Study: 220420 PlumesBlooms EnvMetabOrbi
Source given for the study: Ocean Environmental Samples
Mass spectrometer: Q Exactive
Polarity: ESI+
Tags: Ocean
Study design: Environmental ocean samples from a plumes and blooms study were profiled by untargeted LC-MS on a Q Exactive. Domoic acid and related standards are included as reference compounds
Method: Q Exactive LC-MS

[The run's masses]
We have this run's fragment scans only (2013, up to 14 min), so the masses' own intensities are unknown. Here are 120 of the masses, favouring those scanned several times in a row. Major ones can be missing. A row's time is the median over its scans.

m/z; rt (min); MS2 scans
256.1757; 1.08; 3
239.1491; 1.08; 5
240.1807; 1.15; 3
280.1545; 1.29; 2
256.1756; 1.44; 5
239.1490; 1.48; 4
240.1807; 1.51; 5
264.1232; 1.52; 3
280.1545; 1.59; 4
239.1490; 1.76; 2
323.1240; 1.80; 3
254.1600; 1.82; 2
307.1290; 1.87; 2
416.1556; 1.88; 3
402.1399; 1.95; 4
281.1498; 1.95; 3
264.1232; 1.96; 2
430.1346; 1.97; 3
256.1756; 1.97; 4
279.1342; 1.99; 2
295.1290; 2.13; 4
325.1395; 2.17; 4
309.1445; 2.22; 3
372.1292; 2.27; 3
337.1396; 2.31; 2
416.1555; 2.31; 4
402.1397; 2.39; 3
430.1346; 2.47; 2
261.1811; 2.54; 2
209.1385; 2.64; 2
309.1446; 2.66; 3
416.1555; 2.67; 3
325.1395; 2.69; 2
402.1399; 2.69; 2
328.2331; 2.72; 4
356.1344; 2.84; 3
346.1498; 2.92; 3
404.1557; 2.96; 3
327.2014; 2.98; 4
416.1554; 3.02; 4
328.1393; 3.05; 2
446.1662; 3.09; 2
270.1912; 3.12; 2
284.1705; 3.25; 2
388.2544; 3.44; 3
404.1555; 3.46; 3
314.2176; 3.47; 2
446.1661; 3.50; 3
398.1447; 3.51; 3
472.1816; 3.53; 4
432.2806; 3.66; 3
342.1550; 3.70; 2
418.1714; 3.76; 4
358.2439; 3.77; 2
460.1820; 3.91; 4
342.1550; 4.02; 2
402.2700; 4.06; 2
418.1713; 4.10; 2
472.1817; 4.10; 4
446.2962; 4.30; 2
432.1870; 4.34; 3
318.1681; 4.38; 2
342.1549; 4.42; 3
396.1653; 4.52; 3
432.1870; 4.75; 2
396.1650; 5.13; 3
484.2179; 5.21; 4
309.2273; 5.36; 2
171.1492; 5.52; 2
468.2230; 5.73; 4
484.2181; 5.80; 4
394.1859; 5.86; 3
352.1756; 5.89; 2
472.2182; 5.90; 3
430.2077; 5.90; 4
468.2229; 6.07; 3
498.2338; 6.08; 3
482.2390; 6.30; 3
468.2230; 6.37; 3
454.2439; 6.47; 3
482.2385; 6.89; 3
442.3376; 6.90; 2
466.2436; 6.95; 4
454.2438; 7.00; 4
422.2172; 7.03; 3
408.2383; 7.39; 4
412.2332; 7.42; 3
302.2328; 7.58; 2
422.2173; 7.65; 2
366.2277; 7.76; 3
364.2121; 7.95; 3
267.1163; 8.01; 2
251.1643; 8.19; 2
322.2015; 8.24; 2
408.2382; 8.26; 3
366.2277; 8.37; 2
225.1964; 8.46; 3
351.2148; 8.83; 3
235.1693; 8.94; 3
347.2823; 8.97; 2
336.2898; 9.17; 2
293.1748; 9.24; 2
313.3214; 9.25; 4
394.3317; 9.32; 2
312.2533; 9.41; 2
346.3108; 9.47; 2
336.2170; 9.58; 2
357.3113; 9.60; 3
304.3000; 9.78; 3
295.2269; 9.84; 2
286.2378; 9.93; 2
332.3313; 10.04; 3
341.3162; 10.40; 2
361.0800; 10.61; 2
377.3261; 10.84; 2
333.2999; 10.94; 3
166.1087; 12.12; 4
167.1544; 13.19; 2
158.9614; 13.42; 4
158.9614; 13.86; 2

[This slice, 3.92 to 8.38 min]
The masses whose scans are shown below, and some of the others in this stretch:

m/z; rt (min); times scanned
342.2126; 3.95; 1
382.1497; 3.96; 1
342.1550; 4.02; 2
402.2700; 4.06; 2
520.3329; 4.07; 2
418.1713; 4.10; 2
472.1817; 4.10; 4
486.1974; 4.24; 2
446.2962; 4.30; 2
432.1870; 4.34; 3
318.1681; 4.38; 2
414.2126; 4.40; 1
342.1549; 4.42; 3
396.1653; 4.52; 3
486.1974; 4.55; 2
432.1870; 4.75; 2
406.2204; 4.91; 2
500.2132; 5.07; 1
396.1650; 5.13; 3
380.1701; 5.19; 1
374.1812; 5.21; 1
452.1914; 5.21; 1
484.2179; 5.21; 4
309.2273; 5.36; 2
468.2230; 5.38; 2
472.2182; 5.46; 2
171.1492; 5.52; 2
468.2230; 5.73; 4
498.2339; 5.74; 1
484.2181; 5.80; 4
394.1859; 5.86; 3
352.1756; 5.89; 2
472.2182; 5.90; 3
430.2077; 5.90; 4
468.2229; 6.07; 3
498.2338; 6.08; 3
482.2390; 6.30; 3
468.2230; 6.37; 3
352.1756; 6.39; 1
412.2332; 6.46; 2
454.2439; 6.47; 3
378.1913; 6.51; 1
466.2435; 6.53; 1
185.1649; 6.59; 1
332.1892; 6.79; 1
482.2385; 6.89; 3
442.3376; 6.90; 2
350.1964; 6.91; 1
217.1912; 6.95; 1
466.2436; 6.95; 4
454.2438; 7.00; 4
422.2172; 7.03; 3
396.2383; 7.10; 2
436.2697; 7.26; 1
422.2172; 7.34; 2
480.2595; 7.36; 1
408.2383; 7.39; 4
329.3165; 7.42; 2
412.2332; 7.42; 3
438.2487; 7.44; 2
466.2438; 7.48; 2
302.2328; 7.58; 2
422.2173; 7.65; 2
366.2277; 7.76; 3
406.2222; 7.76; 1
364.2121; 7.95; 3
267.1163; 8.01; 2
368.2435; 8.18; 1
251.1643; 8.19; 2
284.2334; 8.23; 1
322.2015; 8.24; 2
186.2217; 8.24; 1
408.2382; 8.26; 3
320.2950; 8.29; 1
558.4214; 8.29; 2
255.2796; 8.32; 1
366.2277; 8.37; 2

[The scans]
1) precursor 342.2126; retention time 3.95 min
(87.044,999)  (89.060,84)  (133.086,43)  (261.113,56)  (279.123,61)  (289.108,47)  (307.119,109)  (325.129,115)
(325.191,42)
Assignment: Ion C14H32NO8+, likely [M+NH4]+ of C14H28O8; structure open.
Annotated peaks:
  87.044 = C4H7O2+
  89.060 = C4H9O2+
  133.086 = C6H13O3+

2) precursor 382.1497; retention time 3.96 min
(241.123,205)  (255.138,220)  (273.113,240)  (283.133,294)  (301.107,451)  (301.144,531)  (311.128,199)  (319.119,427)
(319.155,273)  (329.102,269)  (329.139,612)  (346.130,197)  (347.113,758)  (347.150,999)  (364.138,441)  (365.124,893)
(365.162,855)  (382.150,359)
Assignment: The ion is C18H24NO8+.
Annotated peaks:
  241.123 = C16H17O2+
  255.138 = C17H19O2+
  273.113 = C16H17O4+
  301.107 = C17H17O5+
  319.119 = C17H19O6+
  329.102 = C18H17O6+
  347.113 = C18H19O7+
  365.124 = C18H21O8+
  382.150 = precursor

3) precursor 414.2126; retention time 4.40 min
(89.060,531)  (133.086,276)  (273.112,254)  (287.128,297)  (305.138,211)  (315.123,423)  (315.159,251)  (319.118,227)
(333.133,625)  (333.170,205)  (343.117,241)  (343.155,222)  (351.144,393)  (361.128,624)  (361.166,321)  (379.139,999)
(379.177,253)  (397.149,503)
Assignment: Ion C20H32NO8+, likely [M+NH4]+ of C20H28O8; structure open.
Annotated peaks:
  89.060 = C4H9O2+
  133.086 = C6H13O3+
  287.128 = C17H19O4+
  305.138 = C17H21O5+
  315.123 = C18H19O5+
  315.159 = C19H23O4+
  319.118 = C17H19O6+
  333.133 = C18H21O6+
  333.170 = C19H25O5+
  343.155 = C20H23O5+
  351.144 = C18H23O7+
  361.166 = C20H25O6+

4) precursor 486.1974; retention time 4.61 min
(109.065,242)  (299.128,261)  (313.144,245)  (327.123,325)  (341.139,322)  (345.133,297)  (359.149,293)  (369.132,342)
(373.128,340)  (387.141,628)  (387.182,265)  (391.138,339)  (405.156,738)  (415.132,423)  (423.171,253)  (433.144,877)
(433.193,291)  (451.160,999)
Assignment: Ion C22H32NO11+, likely [M+NH4]+ of C22H28O11; structure open.
Annotated peaks:
  109.065 = C7H9O+
  313.144 = C19H21O4+
  327.123 = C19H19O5+
  341.139 = C20H21O5+
  345.133 = C19H21O6+
  359.149 = C20H23O6+
  373.128 = C20H21O7+
  405.156 = C21H25O8+
  451.160 = C22H27O10+

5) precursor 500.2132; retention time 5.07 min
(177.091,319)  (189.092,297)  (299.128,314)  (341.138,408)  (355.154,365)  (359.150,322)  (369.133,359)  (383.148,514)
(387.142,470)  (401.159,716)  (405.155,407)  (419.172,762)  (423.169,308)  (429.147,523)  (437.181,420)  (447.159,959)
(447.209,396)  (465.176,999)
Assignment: The ion is C23H34NO11+.
Annotated peaks:
  177.091 = C11H13O2+
  189.092 = C12H13O2+
  341.138 = C20H21O5+
  355.154 = C21H23O5+
  359.150 = C20H23O6+
  369.133 = C21H21O6+
  401.159 = C22H25O7+
  405.155 = C21H25O8+
  437.181 = C22H29O9+
  447.209 = C20H33NO10+•
  465.176 = C23H29O10+

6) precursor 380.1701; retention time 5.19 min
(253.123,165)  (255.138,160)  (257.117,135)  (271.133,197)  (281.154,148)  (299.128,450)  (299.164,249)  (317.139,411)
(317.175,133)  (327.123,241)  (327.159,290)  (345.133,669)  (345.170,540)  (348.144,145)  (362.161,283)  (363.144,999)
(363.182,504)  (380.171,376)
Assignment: The ion is C19H26NO7+.
Annotated peaks:
  253.123 = C17H17O2+
  255.138 = C17H19O2+
  257.117 = C16H17O3+
  271.133 = C17H19O3+
  299.128 = C18H19O4+
  317.139 = C18H21O5+
  327.123 = C19H19O5+
  345.133 = C19H21O6+
  348.144 = C18H22NO6+
  362.161 = C19H24NO6+
  363.144 = C19H23O7+
  380.171 = precursor

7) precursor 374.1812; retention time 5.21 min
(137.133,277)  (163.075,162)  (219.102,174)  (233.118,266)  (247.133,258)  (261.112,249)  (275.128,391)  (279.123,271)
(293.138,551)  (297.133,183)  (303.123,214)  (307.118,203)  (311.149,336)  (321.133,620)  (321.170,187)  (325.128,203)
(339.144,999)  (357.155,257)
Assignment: Ion C17H28NO8+, likely [M+NH4]+ of C17H24O8; structure open.
Annotated peaks:
  137.133 = C10H17+
  163.075 = C10H11O2+
  233.118 = C14H17O3+
  247.133 = C15H19O3+
  261.112 = C15H17O4+
  275.128 = C16H19O4+
  279.123 = C15H19O5+
  293.138 = C16H21O5+
  297.133 = C15H21O6+
  303.123 = C17H19O5+
  307.118 = C16H19O6+
  311.149 = C16H23O6+
  321.133 = C17H21O6+
  325.128 = C16H21O7+
  339.144 = C17H23O7+
  357.155 = C17H25O8+

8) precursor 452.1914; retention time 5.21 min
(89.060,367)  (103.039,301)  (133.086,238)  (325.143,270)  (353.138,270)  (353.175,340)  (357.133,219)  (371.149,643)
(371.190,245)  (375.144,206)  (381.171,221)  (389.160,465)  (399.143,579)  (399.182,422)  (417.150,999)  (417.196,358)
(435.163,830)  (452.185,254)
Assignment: Ion C22H30NO9+, likely [M+NH4]+ of C22H26O9; structure open.
Annotated peaks:
  89.060 = C4H9O2+
  103.039 = C4H7O3+
  133.086 = C6H13O3+
  325.143 = C20H21O4+
  353.138 = C21H21O5+
  357.133 = C20H21O6+
  371.149 = C21H23O6+
  375.144 = C20H23O7+
  389.160 = C21H25O7+
  399.143 = C22H23O7+

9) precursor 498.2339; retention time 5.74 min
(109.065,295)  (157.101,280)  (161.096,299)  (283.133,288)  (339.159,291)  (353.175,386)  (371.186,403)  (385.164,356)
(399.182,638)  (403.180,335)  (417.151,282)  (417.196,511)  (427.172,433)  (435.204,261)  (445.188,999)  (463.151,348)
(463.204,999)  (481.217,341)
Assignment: Ion C24H36NO10+, likely [M+NH4]+ of C24H32O10; structure open.
Annotated peaks:
  109.065 = C7H9O+
  157.101 = C12H13+
  161.096 = C11H13O+
  339.159 = C21H23O4+
  353.175 = C22H25O4+
  371.186 = C22H27O5+
  385.164 = C22H25O6+
  445.188 = C24H29O8+

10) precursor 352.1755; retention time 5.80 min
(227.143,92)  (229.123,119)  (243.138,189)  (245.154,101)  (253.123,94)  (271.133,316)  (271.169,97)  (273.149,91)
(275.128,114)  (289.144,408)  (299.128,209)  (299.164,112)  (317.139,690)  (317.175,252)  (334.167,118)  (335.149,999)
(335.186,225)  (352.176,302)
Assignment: The ion is C18H26NO6+.
Annotated peaks:
  227.143 = C16H19O+
  229.123 = C15H17O2+
  243.138 = C16H19O2+
  245.154 = C16H21O2+
  253.123 = C17H17O2+
  271.133 = C17H19O3+
  273.149 = C17H21O3+
  275.128 = C16H19O4+
  289.144 = C17H21O4+
  299.128 = C18H19O4+
  317.139 = C18H21O5+
  335.149 = C18H23O6+
  352.176 = precursor

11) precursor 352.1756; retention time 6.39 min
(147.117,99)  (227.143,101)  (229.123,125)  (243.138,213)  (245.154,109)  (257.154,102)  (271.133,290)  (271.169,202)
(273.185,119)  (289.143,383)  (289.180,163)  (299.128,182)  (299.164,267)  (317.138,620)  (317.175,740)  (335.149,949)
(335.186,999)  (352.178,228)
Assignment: Ion C18H26NO6+, likely [M+NH4]+ of C18H22O6; structure open.
Annotated peaks:
  147.117 = C11H15+
  227.143 = C16H19O+
  229.123 = C15H17O2+
  243.138 = C16H19O2+
  245.154 = C16H21O2+
  257.154 = C17H21O2+
  271.133 = C17H19O3+
  289.143 = C17H21O4+
  299.128 = C18H19O4+
  317.138 = C18H21O5+
  335.149 = C18H23O6+
  352.178 = precursor

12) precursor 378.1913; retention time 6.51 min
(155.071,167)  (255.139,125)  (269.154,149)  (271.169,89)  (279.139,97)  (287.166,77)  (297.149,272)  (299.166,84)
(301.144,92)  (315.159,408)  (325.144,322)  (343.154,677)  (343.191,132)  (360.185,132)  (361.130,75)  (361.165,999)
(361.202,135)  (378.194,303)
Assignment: The ion is C20H28NO6+.
Annotated peaks:
  155.071 = C8H11O3+
  269.154 = C18H21O2+
  271.169 = C18H23O2+
  279.139 = C19H19O2+
  297.149 = C19H21O3+
  301.144 = C18H21O4+
  315.159 = C19H23O4+
  325.144 = C20H21O4+
  343.154 = C20H23O5+
  361.165 = C20H25O6+
  378.194 = precursor

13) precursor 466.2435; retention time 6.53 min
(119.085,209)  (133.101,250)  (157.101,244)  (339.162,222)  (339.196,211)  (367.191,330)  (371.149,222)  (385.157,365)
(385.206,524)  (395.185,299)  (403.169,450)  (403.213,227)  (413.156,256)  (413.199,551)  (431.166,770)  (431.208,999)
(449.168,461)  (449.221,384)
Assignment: Ion C24H36NO8+, likely [M+NH4]+ of C24H32O8; structure open.
Annotated peaks:
  119.085 = C9H11+
  133.101 = C10H13+
  157.101 = C12H13+
  339.196 = C22H27O3+
  367.191 = C23H27O4+
  371.149 = C21H23O6+
  395.185 = C24H27O5+
  403.213 = C23H31O6+
  431.208 = C24H31O7+

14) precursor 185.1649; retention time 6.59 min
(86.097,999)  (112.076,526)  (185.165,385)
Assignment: The ion is C10H21N2O+.
Annotated peaks:
  86.097 = C5H12N+
  112.076 = C6H10NO+
  185.165 = precursor

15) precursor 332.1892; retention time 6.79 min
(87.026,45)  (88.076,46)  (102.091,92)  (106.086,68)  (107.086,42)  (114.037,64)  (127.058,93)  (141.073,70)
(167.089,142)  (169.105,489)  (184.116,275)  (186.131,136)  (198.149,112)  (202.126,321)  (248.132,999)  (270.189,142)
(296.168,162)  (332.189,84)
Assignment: Ion C16H30NO4S+, likely [M+H]+ of C16H29NO4S; structure open.
Annotated peaks:
  87.026 = C4H7S+
  88.076 = C4H10NO+
  102.091 = C5H12NO+
  106.086 = C4H12NO2+
  107.086 = C8H11+
  114.037 = C5H8NS+
  127.058 = C7H11S+
  141.073 = C8H13S+
  167.089 = C10H15S+
  169.105 = C10H17S+
  184.116 = C10H18NS+
  186.131 = C10H20NS+
  198.149 = C11H20NO2+
  202.126 = C10H20NOS+
  248.132 = C11H22NO3S+
  270.189 = C15H28NOS+
  296.168 = C16H26NO2S+
  332.189 = precursor

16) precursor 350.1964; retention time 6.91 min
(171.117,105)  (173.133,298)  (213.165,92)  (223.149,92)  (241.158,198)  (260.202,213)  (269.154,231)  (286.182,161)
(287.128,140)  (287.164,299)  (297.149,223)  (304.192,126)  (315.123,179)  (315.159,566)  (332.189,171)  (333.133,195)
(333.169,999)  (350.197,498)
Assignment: The ion is C19H28NO5+.
Annotated peaks:
  171.117 = C13H15+
  173.133 = C13H17+
  213.165 = C16H21+
  223.149 = C17H19+
  241.158 = C17H21O+
  260.202 = C17H26NO+
  269.154 = C18H21O2+
  287.128 = C17H19O4+
  287.164 = C18H23O3+
  297.149 = C19H21O3+
  304.192 = C18H26NO3+
  315.159 = C19H23O4+
  333.169 = C19H25O5+
  350.197 = precursor

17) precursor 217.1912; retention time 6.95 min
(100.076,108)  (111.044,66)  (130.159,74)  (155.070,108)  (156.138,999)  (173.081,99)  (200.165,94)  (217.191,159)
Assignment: The ion is C11H25N2O2+.
Annotated peaks:
  100.076 = C5H10NO+
  111.044 = C6H7O2+
  130.159 = C8H20N+
  156.138 = C9H18NO+
  200.165 = C11H22NO2+
  217.191 = precursor

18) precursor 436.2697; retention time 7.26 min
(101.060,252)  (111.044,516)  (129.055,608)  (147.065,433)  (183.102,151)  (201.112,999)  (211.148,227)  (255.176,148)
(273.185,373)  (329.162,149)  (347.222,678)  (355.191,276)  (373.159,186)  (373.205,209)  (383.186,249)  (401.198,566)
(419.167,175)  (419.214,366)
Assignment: Best ion formula, uncertain: C24H38NO6+.
Annotated peaks:
  101.060 = C5H9O2+
  111.044 = C6H7O2+
  129.055 = C6H9O3+
  147.065 = C6H11O4+
  183.102 = C10H15O3+
  201.112 = C10H17O4+
  211.148 = C16H19+
  255.176 = C18H23O+
  273.185 = C18H25O2+
  347.222 = C21H31O4+
  355.191 = C22H27O4+

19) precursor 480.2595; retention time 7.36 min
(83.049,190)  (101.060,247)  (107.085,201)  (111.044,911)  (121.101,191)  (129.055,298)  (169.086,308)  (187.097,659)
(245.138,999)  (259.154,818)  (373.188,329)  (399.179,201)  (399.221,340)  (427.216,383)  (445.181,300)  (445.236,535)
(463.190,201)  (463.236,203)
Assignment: Ion C25H38NO8+, likely [M+NH4]+ of C25H34O8; structure open.
Annotated peaks:
  83.049 = C5H7O+
  101.060 = C5H9O2+
  107.085 = C8H11+
  111.044 = C6H7O2+
  121.101 = C9H13+
  129.055 = C6H9O3+
  169.086 = C9H13O3+
  187.097 = C9H15O4+
  245.138 = C12H21O5+
  259.154 = C13H23O5+

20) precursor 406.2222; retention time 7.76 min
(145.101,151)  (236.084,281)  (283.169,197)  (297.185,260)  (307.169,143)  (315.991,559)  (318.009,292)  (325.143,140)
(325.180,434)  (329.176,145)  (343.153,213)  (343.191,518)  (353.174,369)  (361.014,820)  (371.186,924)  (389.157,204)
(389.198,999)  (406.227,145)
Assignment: Best ion formula, uncertain: C22H32NO6+.
Annotated peaks:
  145.101 = C11H13+
  283.169 = C19H23O2+
  297.185 = C20H25O2+
  307.169 = C21H23O2+
  325.143 = C20H21O4+
  325.180 = C21H25O3+
  329.176 = C20H25O4+
  343.191 = C21H27O4+
  353.174 = C22H25O4+
  371.186 = C22H27O5+
  406.227 = precursor

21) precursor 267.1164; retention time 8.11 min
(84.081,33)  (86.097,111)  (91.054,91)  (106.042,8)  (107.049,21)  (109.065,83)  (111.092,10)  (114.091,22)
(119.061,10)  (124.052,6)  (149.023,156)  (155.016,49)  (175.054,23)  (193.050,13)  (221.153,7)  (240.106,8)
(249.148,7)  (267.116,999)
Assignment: Ion C13H19N2O2S+, likely [M+H]+ of C13H18N2O2S; structure open.
Annotated peaks:
  84.081 = C5H10N+
  86.097 = C5H12N+
  91.054 = C7H7+
  107.049 = C7H7O+
  109.065 = C7H9O+
  111.092 = C6H11N2+
  114.091 = C6H12NO+
  119.061 = C7H7N2+
  155.016 = C7H7O2S+
  175.054 = C6H11N2O2S+
  240.106 = C12H18NO2S+
  267.116 = precursor
Chance of each structure for C13H18N2O2S [M+H]+:
  0.13 Cc1ccc(S(=O)(=O)N=CN2CCCCC2)cc1
  0.87 none of these

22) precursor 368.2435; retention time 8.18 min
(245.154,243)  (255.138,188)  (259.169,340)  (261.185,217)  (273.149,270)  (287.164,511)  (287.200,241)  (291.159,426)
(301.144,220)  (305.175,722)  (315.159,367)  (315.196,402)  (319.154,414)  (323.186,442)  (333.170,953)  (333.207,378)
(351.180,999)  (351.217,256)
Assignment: Ion C20H34NO5+, likely [M+NH4]+ of C20H30O5; structure open.
Annotated peaks:
  255.138 = C17H19O2+
  259.169 = C17H23O2+
  261.185 = C17H25O2+
  273.149 = C17H21O3+
  287.164 = C18H23O3+
  287.200 = C19H27O2+
  291.159 = C17H23O4+
  305.175 = C18H25O4+
  315.196 = C20H27O3+
  323.186 = C18H27O5+
  333.207 = C20H29O4+
  351.217 = C20H31O5+

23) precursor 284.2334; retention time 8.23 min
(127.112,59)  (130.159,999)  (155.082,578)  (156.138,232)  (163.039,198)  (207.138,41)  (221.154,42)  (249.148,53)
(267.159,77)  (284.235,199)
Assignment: Best ion formula, uncertain: C15H30N3O2+.
Annotated peaks:
  127.112 = C8H15O+
  130.159 = C8H20N+
  155.082 = C7H11N2O2+
  156.138 = C9H18NO+
  284.235 = precursor
Chance of each structure for C15H29N3O2 [M+H]+:
  0.15 CCCCN(CCCC)C(=O)C1(C(N)=NO)CCCC1
  0.04 CC(C)CN(CC(C)C)C(=O)C1(C(N)=NO)CCCC1
  0.04 CCCCN(CCCC)C(=O)C1(C(N)=NO)CC(C)C1
  0.77 none of these

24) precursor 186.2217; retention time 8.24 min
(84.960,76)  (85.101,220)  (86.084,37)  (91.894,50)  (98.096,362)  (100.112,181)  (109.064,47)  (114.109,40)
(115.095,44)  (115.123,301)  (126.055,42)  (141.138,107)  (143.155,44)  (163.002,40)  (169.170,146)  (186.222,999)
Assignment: Best ion formula, uncertain: C12H28N+.

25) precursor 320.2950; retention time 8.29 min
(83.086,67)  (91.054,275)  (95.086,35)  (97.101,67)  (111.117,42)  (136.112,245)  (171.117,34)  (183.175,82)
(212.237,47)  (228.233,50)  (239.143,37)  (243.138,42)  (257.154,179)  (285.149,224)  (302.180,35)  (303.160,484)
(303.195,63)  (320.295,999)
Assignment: Ion C21H38NO+, likely [M]+ of C21H38NO; structure open.

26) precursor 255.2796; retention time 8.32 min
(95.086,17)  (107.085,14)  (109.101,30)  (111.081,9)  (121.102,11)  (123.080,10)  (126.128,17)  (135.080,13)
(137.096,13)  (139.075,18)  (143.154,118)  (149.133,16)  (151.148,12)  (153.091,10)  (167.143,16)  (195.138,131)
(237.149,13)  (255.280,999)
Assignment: Low-mass fragments fit 143.154 C8H19N2+, 126.128 C8H16N+.

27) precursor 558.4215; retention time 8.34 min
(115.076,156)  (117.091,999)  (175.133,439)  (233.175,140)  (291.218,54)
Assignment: Tentatively PPG (9), CC(O)COC(C)COC(C)COC(C)COC(C)COC(C)COC(C)COC(C)COC(C)CO (C27H56O10, [M+NH4]+).
Annotated peaks:
  115.076 = C6H11O2+
  117.091 = C6H13O2+
  175.133 = C9H19O3+
  233.175 = C12H25O4+
  291.218 = C15H31O5+
Chance of each structure for C27H56O10 [M+NH4]+:
  0.66 PPG (9), CC(O)COC(C)COC(C)COC(C)COC(C)COC(C)COC(C)COC(C)COC(C)CO
  0.34 none of these

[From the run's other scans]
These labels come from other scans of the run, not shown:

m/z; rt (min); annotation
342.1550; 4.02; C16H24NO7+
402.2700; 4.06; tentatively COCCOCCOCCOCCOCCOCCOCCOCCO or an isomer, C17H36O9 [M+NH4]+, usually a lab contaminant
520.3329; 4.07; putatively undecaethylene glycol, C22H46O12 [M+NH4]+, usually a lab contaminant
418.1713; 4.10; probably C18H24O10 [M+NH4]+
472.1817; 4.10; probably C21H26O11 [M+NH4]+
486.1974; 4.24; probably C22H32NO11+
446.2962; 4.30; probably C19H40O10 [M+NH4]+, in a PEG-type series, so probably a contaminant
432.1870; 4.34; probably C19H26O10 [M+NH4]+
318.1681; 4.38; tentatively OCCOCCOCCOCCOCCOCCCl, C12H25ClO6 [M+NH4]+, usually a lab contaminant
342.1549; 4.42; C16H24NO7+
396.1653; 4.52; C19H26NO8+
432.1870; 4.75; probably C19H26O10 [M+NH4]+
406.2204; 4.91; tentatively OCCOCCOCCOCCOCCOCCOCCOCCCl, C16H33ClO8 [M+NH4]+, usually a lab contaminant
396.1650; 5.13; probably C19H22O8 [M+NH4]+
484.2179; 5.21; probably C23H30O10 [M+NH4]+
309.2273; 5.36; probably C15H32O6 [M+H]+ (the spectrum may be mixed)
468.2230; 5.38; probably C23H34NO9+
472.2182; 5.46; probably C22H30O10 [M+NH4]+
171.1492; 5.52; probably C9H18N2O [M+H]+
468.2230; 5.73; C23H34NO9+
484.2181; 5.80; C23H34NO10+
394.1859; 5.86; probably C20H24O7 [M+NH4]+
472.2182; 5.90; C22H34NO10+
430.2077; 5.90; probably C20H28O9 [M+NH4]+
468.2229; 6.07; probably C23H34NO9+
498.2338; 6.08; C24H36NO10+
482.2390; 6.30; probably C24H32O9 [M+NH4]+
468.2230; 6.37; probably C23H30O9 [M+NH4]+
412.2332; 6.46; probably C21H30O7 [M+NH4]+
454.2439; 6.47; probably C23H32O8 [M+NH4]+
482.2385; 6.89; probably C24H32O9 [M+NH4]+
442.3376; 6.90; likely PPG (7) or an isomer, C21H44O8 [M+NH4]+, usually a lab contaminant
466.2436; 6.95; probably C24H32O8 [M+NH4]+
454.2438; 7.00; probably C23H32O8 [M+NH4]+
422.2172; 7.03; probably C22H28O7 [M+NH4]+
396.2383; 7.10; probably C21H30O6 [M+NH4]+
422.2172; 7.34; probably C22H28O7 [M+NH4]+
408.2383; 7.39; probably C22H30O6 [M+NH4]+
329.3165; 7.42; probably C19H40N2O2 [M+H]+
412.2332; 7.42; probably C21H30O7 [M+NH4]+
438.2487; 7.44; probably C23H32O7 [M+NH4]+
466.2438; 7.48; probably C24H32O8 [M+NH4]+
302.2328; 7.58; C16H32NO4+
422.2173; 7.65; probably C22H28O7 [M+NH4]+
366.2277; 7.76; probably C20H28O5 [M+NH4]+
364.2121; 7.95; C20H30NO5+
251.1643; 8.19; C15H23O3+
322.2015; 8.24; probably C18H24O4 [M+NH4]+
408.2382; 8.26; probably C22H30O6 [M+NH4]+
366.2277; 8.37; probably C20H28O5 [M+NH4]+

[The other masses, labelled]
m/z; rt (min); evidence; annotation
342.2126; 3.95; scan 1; probably C14H28O8 [M+NH4]+
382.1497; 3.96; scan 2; C18H24NO8+
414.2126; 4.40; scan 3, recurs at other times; probably C20H28O8 [M+NH4]+ (perhaps background, or a peak's tail)
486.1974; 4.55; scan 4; probably C22H28O11 [M+NH4]+
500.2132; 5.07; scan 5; C23H34NO11+
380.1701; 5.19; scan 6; C19H26NO7+
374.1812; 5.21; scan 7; probably C17H24O8 [M+NH4]+
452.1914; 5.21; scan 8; probably C22H26O9 [M+NH4]+
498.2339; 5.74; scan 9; probably C24H32O10 [M+NH4]+
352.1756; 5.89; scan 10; C18H26NO6+
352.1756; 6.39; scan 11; probably C18H22O6 [M+NH4]+
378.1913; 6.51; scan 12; C20H28NO6+
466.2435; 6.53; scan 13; probably C24H32O8 [M+NH4]+
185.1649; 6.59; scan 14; C10H21N2O+
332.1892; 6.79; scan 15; probably C16H29NO4S [M+H]+
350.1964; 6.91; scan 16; C19H28NO5+
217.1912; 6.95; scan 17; C11H25N2O2+
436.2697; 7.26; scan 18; tentatively C24H38NO6+
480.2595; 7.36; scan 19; probably C25H34O8 [M+NH4]+
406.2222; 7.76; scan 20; tentatively C22H32NO6+
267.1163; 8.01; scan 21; probably C13H18N2O2S [M+H]+
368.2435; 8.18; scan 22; probably C20H30O5 [M+NH4]+
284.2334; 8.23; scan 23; tentatively C15H30N3O2+
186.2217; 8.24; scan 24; tentatively C12H28N+
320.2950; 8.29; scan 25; probably C21H38NO [M]+
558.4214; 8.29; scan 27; tentatively PPG (9), C27H56O10 [M+NH4]+, usually a lab contaminant
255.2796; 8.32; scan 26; no label